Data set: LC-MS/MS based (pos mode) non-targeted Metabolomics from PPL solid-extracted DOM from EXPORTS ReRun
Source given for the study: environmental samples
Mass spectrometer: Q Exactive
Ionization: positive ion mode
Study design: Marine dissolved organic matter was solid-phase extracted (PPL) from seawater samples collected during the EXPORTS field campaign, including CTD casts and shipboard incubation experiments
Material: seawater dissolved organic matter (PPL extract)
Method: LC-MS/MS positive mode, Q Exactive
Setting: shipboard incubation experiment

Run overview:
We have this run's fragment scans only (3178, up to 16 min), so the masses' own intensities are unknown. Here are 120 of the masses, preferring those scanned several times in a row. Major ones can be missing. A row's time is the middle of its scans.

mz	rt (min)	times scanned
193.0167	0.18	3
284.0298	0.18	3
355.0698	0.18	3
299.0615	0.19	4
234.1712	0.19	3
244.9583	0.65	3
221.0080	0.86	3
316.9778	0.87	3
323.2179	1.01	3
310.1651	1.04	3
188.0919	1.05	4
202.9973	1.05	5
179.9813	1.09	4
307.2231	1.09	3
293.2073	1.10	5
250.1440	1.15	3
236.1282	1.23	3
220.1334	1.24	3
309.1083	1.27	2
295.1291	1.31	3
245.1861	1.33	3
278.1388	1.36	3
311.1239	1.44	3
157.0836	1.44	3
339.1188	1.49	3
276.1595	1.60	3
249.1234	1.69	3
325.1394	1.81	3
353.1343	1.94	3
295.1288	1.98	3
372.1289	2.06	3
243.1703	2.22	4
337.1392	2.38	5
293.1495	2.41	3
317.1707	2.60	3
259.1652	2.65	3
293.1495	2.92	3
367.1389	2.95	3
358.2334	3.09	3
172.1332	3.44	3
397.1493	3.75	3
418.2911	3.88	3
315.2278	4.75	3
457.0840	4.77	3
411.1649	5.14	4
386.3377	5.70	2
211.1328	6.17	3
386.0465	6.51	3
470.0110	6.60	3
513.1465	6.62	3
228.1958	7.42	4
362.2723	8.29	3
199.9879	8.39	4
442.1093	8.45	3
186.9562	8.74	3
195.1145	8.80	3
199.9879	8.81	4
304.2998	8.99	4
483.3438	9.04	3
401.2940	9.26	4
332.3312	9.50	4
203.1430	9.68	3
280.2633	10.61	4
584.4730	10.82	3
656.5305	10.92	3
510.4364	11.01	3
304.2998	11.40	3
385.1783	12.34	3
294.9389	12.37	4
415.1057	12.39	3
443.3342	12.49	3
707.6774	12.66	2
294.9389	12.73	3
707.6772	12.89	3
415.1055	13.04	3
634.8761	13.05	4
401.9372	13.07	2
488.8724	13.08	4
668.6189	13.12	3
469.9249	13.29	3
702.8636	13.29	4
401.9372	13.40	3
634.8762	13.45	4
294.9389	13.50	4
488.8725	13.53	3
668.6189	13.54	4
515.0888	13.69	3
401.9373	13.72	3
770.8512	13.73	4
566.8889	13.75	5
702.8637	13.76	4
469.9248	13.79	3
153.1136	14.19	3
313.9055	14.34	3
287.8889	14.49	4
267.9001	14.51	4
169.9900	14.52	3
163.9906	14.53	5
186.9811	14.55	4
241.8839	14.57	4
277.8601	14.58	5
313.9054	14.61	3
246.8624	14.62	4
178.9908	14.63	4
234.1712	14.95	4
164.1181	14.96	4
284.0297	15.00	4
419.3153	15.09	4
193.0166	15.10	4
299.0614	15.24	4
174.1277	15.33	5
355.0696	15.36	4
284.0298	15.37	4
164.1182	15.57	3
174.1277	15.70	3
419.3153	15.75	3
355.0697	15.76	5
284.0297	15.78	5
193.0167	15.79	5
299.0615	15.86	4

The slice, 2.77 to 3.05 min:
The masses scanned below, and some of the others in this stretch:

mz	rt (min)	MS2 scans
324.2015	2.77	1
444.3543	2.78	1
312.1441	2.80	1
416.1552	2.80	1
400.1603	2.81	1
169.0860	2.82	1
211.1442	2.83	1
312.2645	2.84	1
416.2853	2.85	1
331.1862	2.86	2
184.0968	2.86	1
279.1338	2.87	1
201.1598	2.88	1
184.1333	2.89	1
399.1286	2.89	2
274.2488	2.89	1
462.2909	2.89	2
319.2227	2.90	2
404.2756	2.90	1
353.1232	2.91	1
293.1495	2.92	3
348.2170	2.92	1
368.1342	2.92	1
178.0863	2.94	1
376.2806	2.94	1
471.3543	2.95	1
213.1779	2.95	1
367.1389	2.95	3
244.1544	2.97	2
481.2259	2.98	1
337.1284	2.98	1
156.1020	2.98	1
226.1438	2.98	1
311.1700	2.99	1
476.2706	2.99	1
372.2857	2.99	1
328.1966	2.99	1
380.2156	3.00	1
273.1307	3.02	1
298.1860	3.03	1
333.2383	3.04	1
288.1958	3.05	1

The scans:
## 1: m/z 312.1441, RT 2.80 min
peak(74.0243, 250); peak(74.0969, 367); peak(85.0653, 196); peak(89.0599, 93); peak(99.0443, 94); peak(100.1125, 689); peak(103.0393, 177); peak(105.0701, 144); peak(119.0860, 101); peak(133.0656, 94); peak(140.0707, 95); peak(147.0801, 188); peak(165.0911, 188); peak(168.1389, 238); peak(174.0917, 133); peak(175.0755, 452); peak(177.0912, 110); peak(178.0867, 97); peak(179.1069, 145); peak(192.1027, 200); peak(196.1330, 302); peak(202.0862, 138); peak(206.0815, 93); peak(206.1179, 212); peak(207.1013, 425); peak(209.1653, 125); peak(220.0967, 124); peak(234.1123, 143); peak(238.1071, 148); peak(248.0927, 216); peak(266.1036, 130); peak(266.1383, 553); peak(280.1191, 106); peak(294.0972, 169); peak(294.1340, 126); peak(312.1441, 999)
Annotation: C15H22NO6+; most likely C15H21NO6 as [M+H]+. No structure assigned. (p = 0.92).
Structure candidates for C15H21NO6 [M+H]+, most likely first: Domoic acid, CC(=CC=CC(C)C(=O)O)C1CNC(C(=O)O)C1CC(=O)O: 39%; something else: 61%
Peaks: 312.1441 C15H22NO6+ precursor; 294.1340 C15H20NO5+ (H2O lost); 280.1191 C14H18NO5+ (CH4O lost); 266.1036 C13H16NO5+ (C2H6O lost); 248.0927 C13H14NO4+; 238.1071 C12H16NO4+ (C3H6O2 lost); 234.1123 C13H16NO3+ (C2H6O3 lost); 220.0967 C12H14NO3+ (C3H8O3 lost); 207.1013 C12H15O3+; 206.1179 C12H16NO2+; 206.0815 C11H12NO3+; 202.0862 C12H12NO2+; 196.1330 C11H18NO2+; 192.1027 C11H14NO2+; 179.1069 C11H15O2+; 178.0867 C10H12NO2+; 177.0912 C11H13O2+; 175.0755 C11H11O2+; 174.0917 C11H12NO+; 168.1389 C10H18NO+; 165.0911 C10H13O2+; 147.0801 C10H11O+; 140.0707 C7H10NO2+; 133.0656 C9H9O+; 119.0860 C9H11+; 105.0701 C8H9+; 103.0393 C4H7O3+; 100.1125 C6H14N+; 99.0443 C5H7O2+; 89.0599 C4H9O2+; 85.0653 C5H9O+; 74.0969 C4H12N+; 74.0243 C2H4NO2+

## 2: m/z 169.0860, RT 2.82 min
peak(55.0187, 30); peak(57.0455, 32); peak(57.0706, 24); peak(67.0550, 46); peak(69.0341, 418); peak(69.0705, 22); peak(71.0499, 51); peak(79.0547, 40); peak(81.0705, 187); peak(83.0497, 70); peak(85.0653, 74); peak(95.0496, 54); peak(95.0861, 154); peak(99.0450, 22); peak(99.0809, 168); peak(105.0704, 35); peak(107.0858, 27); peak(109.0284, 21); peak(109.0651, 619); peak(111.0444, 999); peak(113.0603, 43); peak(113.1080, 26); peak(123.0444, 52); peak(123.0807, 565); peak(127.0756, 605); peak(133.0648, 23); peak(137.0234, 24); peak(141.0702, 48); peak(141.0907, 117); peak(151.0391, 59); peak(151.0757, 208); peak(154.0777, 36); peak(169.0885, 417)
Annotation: Composition C9H13O3+; not identified further. (p = 1.00).
Structure candidates for C9H12O3 [M+H]+, most likely first: 3-methyl-2-(3-oxobutyl)-2H-furan-5-one, CC(=O)CCC1OC(=O)C=C1C: 18%; Epoxyoxophorone, CC1(C)CC(=O)C2OC2(C)C1=O: 4%; 2-(3-oxobutyl)cyclopentane-1,3-dione, CC(=O)CCC1C(=O)CCC1=O: 3%; CC(=O)CCC1=C(C)COC1=O (in silico): 3%; something else: 72%
Peaks: 151.0757 C9H11O2+ (H2O lost); 141.0907 C8H13O2+ (CO lost); 127.0756 C7H11O2+ (C2H2O lost); 123.0807 C8H11O+ (CH2O2 lost); 123.0444 C7H7O2+ (C2H6O lost); 113.0603 C6H9O2+ (C3H4O lost); 111.0444 C6H7O2+ (C3H6O lost); 109.0651 C7H9O+ (C2H4O2 lost); 99.0809 C6H11O+ (C3H2O2 lost); 95.0861 C7H11+ (C2H2O3 lost); 95.0496 C6H7O+ (C3H6O2 lost); 85.0653 C5H9O+ (C4H4O2 lost); 83.0497 C5H7O+ (C4H6O2 lost); 81.0705 C6H9+ (C3H4O3 lost); 79.0547 C6H7+ (C3H6O3 lost); 71.0499 C4H7O+ (C5H6O2 lost); 69.0341 C4H5O+; 67.0550 C5H7+

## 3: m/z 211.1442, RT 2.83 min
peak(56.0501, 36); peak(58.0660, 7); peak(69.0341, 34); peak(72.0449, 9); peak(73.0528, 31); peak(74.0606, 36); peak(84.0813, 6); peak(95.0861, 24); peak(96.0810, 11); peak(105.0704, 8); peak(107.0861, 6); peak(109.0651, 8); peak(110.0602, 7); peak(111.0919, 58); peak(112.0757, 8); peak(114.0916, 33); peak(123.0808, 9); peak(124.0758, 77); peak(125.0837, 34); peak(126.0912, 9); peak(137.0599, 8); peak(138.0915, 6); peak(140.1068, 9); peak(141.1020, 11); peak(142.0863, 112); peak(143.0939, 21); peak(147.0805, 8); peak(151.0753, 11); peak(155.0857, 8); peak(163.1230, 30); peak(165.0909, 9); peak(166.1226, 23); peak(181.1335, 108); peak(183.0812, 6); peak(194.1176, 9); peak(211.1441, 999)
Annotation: Best ion formula, uncertain: C11H19N2O2+. (p = 0.82).
Peaks: 211.1441 C11H19N2O2+ precursor; 194.1176 C11H16NO2+ (NH3 lost); 181.1335 C10H17N2O+ (CH2O lost); 166.1226 C10H16NO+ (CH3NO lost); 165.0909 C10H13O2+ (CH6N2 lost); 163.1230 C10H15N2+ (CH4O2 lost); 151.0753 C9H11O2+ (C2H8N2 lost); 147.0805 C10H11O+; 142.0863 C7H12NO2+ (C4H7N lost); 141.1020 C7H13N2O+ (C4H6O lost); 140.1068 C8H14NO+ (C3H5NO lost); 138.0915 C8H12NO+ (C3H7NO lost); 137.0599 C8H9O2+ (C3H10N2 lost); 126.0912 C7H12NO+ (C4H7NO lost); 124.0758 C7H10NO+ (C4H9NO lost); 123.0808 C8H11O+ (C3H8N2O lost); 114.0916 C6H12NO+ (C5H7NO lost); 112.0757 C6H10NO+ (C5H9NO lost); 111.0919 C6H11N2+; 110.0602 C6H8NO+; 109.0651 C7H9O+; 107.0861 C8H11+; 105.0704 C8H9+; 96.0810 C6H10N+; 95.0861 C7H11+; 84.0813 C5H10N+; 74.0606 C3H8NO+; 72.0449 C3H6NO+; 69.0341 C4H5O+; 58.0660 C3H8N+; 56.0501 C3H6N+

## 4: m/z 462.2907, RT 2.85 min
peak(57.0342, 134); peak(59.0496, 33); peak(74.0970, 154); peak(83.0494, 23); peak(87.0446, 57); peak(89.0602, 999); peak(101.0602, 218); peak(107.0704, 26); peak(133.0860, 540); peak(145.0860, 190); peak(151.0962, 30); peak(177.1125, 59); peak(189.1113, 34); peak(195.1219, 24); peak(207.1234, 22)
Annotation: C19H44NO11+; most likely C19H40O11 as [M+NH4]+. No structure assigned. (p = 0.99).
Structure candidates for C19H40O11 [M+NH4]+, most likely first: OCCOCCOCCOCCOCC(O)COCCOCCOCCOCCO (in silico): 6%; OCCOCCOCCOCCOCCOCC(O)COCCOCCOCCO (in silico): 5%; something else: 89%
Peaks: 177.1125 C8H17O4+; 145.0860 C7H13O3+; 133.0860 C6H13O3+; 101.0602 C5H9O2+; 89.0602 C4H9O2+; 87.0446 C4H7O2+; 57.0342 C3H5O+

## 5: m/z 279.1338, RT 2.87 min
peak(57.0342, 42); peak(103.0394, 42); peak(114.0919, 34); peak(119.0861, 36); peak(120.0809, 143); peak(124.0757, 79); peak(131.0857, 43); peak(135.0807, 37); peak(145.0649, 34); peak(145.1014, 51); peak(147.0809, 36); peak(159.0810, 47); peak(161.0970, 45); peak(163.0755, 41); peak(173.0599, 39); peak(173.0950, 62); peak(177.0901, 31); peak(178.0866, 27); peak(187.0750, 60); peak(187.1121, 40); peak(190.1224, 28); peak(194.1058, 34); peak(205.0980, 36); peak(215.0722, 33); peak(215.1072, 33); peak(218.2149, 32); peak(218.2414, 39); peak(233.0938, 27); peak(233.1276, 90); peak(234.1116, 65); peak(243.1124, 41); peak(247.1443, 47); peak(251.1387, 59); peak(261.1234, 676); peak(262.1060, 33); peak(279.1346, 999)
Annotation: Best ion formula, uncertain: C14H19N2O4+. (p = 0.82).
Peaks: 279.1346 C14H19N2O4+ precursor; 261.1234 C14H17N2O3+ (H2O lost); 205.0980 C11H13N2O2+ (C3H6O2 lost); 190.1224 C12H16NO+ (C2H3NO3 lost); 187.1121 C13H15O+ (CH4N2O3 lost); 187.0750 C12H11O2+ (C2H8N2O2 lost); 173.0599 C11H9O2+; 163.0755 C10H11O2+; 161.0970 C11H13O+; 159.0810 C11H11O+; 147.0809 C10H11O+; 145.1014 C11H13+; 145.0649 C10H9O+; 135.0807 C9H11O+; 131.0857 C10H11+; 124.0757 C7H10NO+; 120.0809 C8H10N+; 119.0861 C9H11+; 114.0919 C6H12NO+; 103.0394 C4H7O3+; 57.0342 C3H5O+

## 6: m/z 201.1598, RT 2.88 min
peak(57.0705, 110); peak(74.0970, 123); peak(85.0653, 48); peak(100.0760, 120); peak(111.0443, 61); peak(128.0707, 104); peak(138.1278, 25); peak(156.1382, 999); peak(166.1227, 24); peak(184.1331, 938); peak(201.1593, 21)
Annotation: C10H21N2O2+; most likely C10H20N2O2 as [M+H]+. No structure assigned. (p = 0.99). Likely class: Fatty Acyls.
Structure candidates for C10H20N2O2 [M+H]+, most likely first: N'-butylhexanediamide, CCCCNC(=O)CCCCC(N)=O: 27%; something else: 73%
Peaks: 201.1593 C10H21N2O2+ precursor; 184.1331 C10H18NO2+ (NH3 lost); 156.1382 C9H18NO+ (CH3NO lost); 128.0707 C6H10NO2+ (C4H11N lost); 100.0760 C5H10NO+; 85.0653 C5H9O+; 74.0970 C4H12N+; 57.0705 C4H9+

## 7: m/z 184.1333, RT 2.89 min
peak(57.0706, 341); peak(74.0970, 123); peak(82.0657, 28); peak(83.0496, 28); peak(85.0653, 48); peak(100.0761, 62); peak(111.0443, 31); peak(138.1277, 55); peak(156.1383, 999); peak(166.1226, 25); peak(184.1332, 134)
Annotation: Elutes with scan 6, and together they fit one molecule, C10H20N2O2, as [M+H]+ there and [M+H-NH3]+ here. The ion is then C10H18NO2+.
Peaks: 184.1332 C10H18NO2+ precursor; 156.1383 C9H18NO+ (CO lost); 138.1277 C9H16N+ (CH2O2 lost); 100.0761 C5H10NO+ (C5H8O lost); 85.0653 C5H9O+ (C5H9NO lost); 74.0970 C4H12N+; 57.0706 C4H9+

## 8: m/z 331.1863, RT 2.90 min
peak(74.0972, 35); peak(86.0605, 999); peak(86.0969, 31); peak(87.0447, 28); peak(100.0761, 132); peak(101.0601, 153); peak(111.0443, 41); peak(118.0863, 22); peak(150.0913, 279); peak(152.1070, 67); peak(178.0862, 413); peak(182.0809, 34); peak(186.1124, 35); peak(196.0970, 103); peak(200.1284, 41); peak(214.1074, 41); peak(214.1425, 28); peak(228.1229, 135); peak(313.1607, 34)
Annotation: C15H27N2O6+; most likely C15H26N2O6 as [M+H]+. No structure assigned. (p = 0.99). Likely class: Carboxylic acids and derivatives.
Structure candidates for C15H26N2O6 [M+H]+, most likely first: O=C(O)CCCNC(=O)CCCCCC(=O)NCCCC(=O)O: 10%; something else: 90%
Peaks: 228.1229 C11H18NO4+; 214.1074 C10H16NO4+; 200.1284 C10H18NO3+; 196.0970 C10H14NO3+; 178.0862 C10H12NO2+; 152.1070 C9H14NO+; 150.0913 C9H12NO+; 111.0443 C6H7O2+; 101.0601 C5H9O2+; 100.0761 C5H10NO+; 86.0605 C4H8NO+

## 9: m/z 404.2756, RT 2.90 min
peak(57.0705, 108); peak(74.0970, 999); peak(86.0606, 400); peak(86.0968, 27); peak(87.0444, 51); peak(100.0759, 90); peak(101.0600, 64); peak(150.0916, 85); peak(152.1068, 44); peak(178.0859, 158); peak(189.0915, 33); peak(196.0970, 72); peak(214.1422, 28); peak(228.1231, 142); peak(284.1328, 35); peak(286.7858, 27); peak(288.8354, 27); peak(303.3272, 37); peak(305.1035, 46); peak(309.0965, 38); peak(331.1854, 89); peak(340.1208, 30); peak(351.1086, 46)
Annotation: Composition C19H38N3O6+; not identified further. Another ion of the same compound would help confirm this. (p = 0.90).
Peaks: 228.1231 C11H18NO4+; 196.0970 C10H14NO3+; 178.0859 C10H12NO2+; 152.1068 C9H14NO+; 150.0916 C9H12NO+; 101.0600 C5H9O2+; 100.0759 C5H10NO+; 87.0444 C4H7O2+; 86.0606 C4H8NO+; 74.0970 C4H12N+; 57.0705 C4H9+

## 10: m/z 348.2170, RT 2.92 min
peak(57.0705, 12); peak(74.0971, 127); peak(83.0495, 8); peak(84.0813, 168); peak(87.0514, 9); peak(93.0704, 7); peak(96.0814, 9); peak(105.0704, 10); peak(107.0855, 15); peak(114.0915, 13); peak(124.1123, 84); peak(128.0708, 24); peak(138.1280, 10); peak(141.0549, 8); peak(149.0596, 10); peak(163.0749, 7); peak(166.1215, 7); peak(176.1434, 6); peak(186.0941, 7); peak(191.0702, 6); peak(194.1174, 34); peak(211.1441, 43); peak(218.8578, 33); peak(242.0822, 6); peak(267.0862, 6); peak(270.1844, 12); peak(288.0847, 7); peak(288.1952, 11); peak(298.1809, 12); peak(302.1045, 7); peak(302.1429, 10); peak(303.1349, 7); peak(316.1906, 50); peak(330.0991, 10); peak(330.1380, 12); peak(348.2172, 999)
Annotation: C20H30NO4+; most likely C20H29NO4 as [M+H]+. No structure assigned. (p = 0.70).
Peaks: 348.2172 C20H30NO4+ precursor; 316.1906 C19H26NO3+ (CH4O lost); 298.1809 C19H24NO2+; 194.1174 C11H16NO2+; 163.0749 C10H11O2+; 149.0596 C9H9O2+; 141.0549 C7H9O3+; 138.1280 C9H16N+; 128.0708 C6H10NO2+; 124.1123 C8H14N+; 114.0915 C6H12NO+; 107.0855 C8H11+; 105.0704 C8H9+; 96.0814 C6H10N+; 93.0704 C7H9+; 84.0813 C5H10N+; 83.0495 C5H7O+; 74.0971 C4H12N+; 57.0705 C4H9+

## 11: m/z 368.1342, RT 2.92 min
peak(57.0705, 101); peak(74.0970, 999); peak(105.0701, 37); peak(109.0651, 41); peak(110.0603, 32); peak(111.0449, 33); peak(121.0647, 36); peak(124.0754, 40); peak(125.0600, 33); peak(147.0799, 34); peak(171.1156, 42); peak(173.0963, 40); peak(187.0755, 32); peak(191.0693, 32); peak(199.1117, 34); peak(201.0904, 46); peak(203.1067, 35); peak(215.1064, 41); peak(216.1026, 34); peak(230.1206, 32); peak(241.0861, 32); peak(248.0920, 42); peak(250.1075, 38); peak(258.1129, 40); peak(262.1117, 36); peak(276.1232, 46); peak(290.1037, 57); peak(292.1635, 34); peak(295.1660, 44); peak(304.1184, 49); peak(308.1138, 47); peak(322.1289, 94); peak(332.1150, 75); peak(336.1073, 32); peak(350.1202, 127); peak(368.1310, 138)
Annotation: Best ion formula, uncertain: C17H22NO8+. (p = 0.81).
Peaks: 368.1310 C17H22NO8+ precursor; 322.1289 C16H20NO6+ (CH2O2 lost); 308.1138 C15H18NO6+ (C2H4O2 lost); 304.1184 C16H18NO5+ (CH2O2 + H2O lost); 290.1037 C15H16NO5+ (C2H6O3 lost); 276.1232 C15H18NO4+ (C2H4O4 lost); 258.1129 C15H16NO3+; 248.0920 C13H14NO4+; 215.1064 C14H15O2+; 124.0754 C7H10NO+; 109.0651 C7H9O+; 74.0970 C4H12N+; 57.0705 C4H9+

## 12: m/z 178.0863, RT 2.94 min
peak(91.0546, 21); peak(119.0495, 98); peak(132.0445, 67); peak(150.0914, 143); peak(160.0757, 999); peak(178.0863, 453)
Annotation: Composition C10H12NO2+; not identified further. (p = 1.00).
Peaks: 178.0863 C10H12NO2+ precursor; 160.0757 C10H10NO+ (H2O lost); 150.0914 C9H12NO+ (CO lost); 132.0445 C8H6NO+ (C2H6O lost); 119.0495 C8H7O+ (C2H5NO lost)

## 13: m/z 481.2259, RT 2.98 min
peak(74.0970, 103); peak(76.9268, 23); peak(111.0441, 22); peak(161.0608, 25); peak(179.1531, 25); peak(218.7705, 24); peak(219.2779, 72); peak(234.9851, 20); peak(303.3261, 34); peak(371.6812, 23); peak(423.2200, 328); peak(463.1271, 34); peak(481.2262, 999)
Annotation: Low-mass fragments fit 111.0441 C6H7O2+, 74.0970 C4H12N+.

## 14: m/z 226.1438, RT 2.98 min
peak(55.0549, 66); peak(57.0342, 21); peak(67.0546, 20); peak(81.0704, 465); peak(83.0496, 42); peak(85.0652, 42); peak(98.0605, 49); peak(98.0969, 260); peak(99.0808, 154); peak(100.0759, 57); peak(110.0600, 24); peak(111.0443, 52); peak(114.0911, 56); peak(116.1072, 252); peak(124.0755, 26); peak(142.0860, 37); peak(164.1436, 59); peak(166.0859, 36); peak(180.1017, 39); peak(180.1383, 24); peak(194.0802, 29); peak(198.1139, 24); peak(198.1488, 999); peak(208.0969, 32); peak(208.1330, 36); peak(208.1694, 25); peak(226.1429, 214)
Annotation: Composition C12H20NO3+; not identified further. (p = 1.00).
Peaks: 226.1429 C12H20NO3+ precursor; 198.1488 C11H20NO2+ (CO lost); 164.1436 C11H18N+ (CH2O3 lost); 116.1072 C6H14NO+; 114.0911 C6H12NO+; 111.0443 C6H7O2+; 100.0759 C5H10NO+; 99.0808 C6H11O+; 98.0969 C6H12N+; 98.0605 C5H8NO+; 85.0652 C5H9O+; 83.0496 C5H7O+; 81.0704 C6H9+; 55.0549 C4H7+

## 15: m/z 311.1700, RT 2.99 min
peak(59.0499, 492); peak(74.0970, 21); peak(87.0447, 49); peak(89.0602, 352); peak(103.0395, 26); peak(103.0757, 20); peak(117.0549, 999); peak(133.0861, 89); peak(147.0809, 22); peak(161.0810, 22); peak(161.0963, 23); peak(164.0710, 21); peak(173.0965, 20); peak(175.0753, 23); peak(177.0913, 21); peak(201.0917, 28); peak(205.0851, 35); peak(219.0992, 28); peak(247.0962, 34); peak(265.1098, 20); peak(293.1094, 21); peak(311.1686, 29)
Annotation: C13H27O8+; most likely C13H26O8 as [M+H]+. No structure assigned. (p = 0.92).
Structure candidates for C13H26O8 [M+H]+, most likely first: COC(=O)COCCOCCOCCOCCOCCO: 15%; something else: 85%
Peaks: 311.1686 C13H27O8+ precursor; 133.0861 C6H13O3+; 117.0549 C5H9O3+; 89.0602 C4H9O2+; 87.0447 C4H7O2+; 59.0499 C3H7O+

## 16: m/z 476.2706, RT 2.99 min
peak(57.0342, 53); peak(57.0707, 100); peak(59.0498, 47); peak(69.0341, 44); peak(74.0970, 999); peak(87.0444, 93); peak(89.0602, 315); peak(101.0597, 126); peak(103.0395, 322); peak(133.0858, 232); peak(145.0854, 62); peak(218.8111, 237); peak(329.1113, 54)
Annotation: Formula candidates: C19H42NO12+, score 0.38. Low-mass fragments fit 103.0395 C4H7O3+, 101.0597 C5H9O2+, 89.0602 C4H9O2+, 87.0444 C4H7O2+, 74.0970 C4H12N+. Possible markers: 89.0602 (polyethylene glycol unit).

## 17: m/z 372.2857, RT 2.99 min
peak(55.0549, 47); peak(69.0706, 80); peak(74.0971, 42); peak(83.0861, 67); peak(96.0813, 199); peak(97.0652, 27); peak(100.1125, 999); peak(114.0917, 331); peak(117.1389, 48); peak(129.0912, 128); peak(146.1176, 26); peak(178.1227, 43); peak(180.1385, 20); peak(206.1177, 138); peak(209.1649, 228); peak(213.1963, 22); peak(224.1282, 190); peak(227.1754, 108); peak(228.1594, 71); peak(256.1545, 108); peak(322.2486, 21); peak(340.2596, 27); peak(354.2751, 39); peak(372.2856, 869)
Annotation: C19H38N3O4+; most likely C19H37N3O4 as [M+H]+. No structure assigned. (p = 0.99).
Peaks: 372.2856 C19H38N3O4+ precursor; 256.1545 C13H22NO4+; 228.1594 C12H22NO3+; 227.1754 C12H23N2O2+; 209.1649 C12H21N2O+; 178.1227 C11H16NO+; 129.0912 C7H13O2+; 117.1389 C6H17N2+; 114.0917 C6H12NO+; 100.1125 C6H14N+; 96.0813 C6H10N+; 83.0861 C6H11+; 74.0971 C4H12N+; 69.0706 C5H9+; 55.0549 C4H7+

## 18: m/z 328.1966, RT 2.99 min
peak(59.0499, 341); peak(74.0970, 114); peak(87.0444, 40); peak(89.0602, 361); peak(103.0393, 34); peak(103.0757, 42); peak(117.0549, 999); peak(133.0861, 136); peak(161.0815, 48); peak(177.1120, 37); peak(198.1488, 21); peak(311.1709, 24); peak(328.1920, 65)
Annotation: Comes out with scan 15, and the two masses fit one molecule, C13H26O8, as [M+H]+ there and [M+NH4]+ here. So this ion is probably C13H30NO8+.
Structure candidates for C13H26O8 [M+NH4]+, most likely first: COC(=O)COCCOCCOCCOCCOCCO: 23%; something else: 77%
Peaks: 161.0815 C7H13O4+; 133.0861 C6H13O3+; 117.0549 C5H9O3+; 103.0757 C5H11O2+; 89.0602 C4H9O2+; 59.0499 C3H7O+

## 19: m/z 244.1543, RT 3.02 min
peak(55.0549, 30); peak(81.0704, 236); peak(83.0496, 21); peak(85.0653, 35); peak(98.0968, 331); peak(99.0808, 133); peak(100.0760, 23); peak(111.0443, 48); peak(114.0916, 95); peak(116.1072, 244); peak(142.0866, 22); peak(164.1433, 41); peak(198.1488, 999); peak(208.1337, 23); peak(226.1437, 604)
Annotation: Composition C12H22NO4+; not identified further. (p = 1.00).
Peaks: 226.1437 C12H20NO3+ (H2O lost); 198.1488 C11H20NO2+ (CH2O2 lost); 164.1433 C11H18N+ (CH4O4 lost); 116.1072 C6H14NO+; 114.0916 C6H12NO+; 111.0443 C6H7O2+; 99.0808 C6H11O+; 98.0968 C6H12N+; 81.0704 C6H9+

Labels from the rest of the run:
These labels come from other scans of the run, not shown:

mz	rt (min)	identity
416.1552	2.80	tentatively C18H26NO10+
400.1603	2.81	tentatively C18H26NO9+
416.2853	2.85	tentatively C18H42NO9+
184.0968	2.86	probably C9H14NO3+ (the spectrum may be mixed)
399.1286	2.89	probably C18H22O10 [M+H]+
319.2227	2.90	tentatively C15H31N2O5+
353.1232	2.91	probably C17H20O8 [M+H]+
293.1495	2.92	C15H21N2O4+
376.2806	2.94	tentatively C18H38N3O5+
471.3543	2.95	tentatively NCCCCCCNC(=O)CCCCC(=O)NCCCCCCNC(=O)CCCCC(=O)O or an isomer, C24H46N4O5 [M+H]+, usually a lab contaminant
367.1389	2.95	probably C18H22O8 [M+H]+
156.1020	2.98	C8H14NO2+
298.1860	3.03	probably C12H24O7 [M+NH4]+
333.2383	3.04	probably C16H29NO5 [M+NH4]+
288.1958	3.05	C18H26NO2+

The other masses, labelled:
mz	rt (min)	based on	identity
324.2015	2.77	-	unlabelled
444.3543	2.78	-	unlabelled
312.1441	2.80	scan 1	probably C15H21NO6 [M+H]+
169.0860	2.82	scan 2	C9H13O3+
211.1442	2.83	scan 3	tentatively C11H19N2O2+
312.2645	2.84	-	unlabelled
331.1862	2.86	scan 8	probably C15H26N2O6 [M+H]+
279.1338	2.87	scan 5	tentatively C14H19N2O4+
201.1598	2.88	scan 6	probably C10H20N2O2 [M+H]+
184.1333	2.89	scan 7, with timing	probably [M+H-NH3]+ of the molecule that gives 201.1598 (C10H20N2O2)
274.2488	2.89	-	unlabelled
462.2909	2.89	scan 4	probably C19H40O11 [M+NH4]+
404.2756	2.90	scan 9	probably C19H38N3O6+
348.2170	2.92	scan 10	probably C20H29NO4 [M+H]+
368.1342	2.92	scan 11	tentatively C17H22NO8+
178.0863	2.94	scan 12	C10H12NO2+
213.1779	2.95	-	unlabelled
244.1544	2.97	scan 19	C12H22NO4+
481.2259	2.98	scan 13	unlabelled
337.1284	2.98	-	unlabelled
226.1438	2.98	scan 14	C12H20NO3+
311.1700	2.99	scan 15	probably C13H26O8 [M+H]+
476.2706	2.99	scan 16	unlabelled
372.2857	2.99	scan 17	probably C19H37N3O4 [M+H]+
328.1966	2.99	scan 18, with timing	probably [M+NH4]+ of the molecule that gives 311.1700 (C13H26O8)
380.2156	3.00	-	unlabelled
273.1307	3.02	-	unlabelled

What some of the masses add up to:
- At 2.88 min, 2 masses probably come from one molecule, C10H20N2O2: 201.1598 [M+H]+ and 184.1333 [M+H-NH3]+.
- At 2.99 min, 2 masses probably come from one molecule, C13H26O8: 311.1700 [M+H]+ and 328.1966 [M+NH4]+.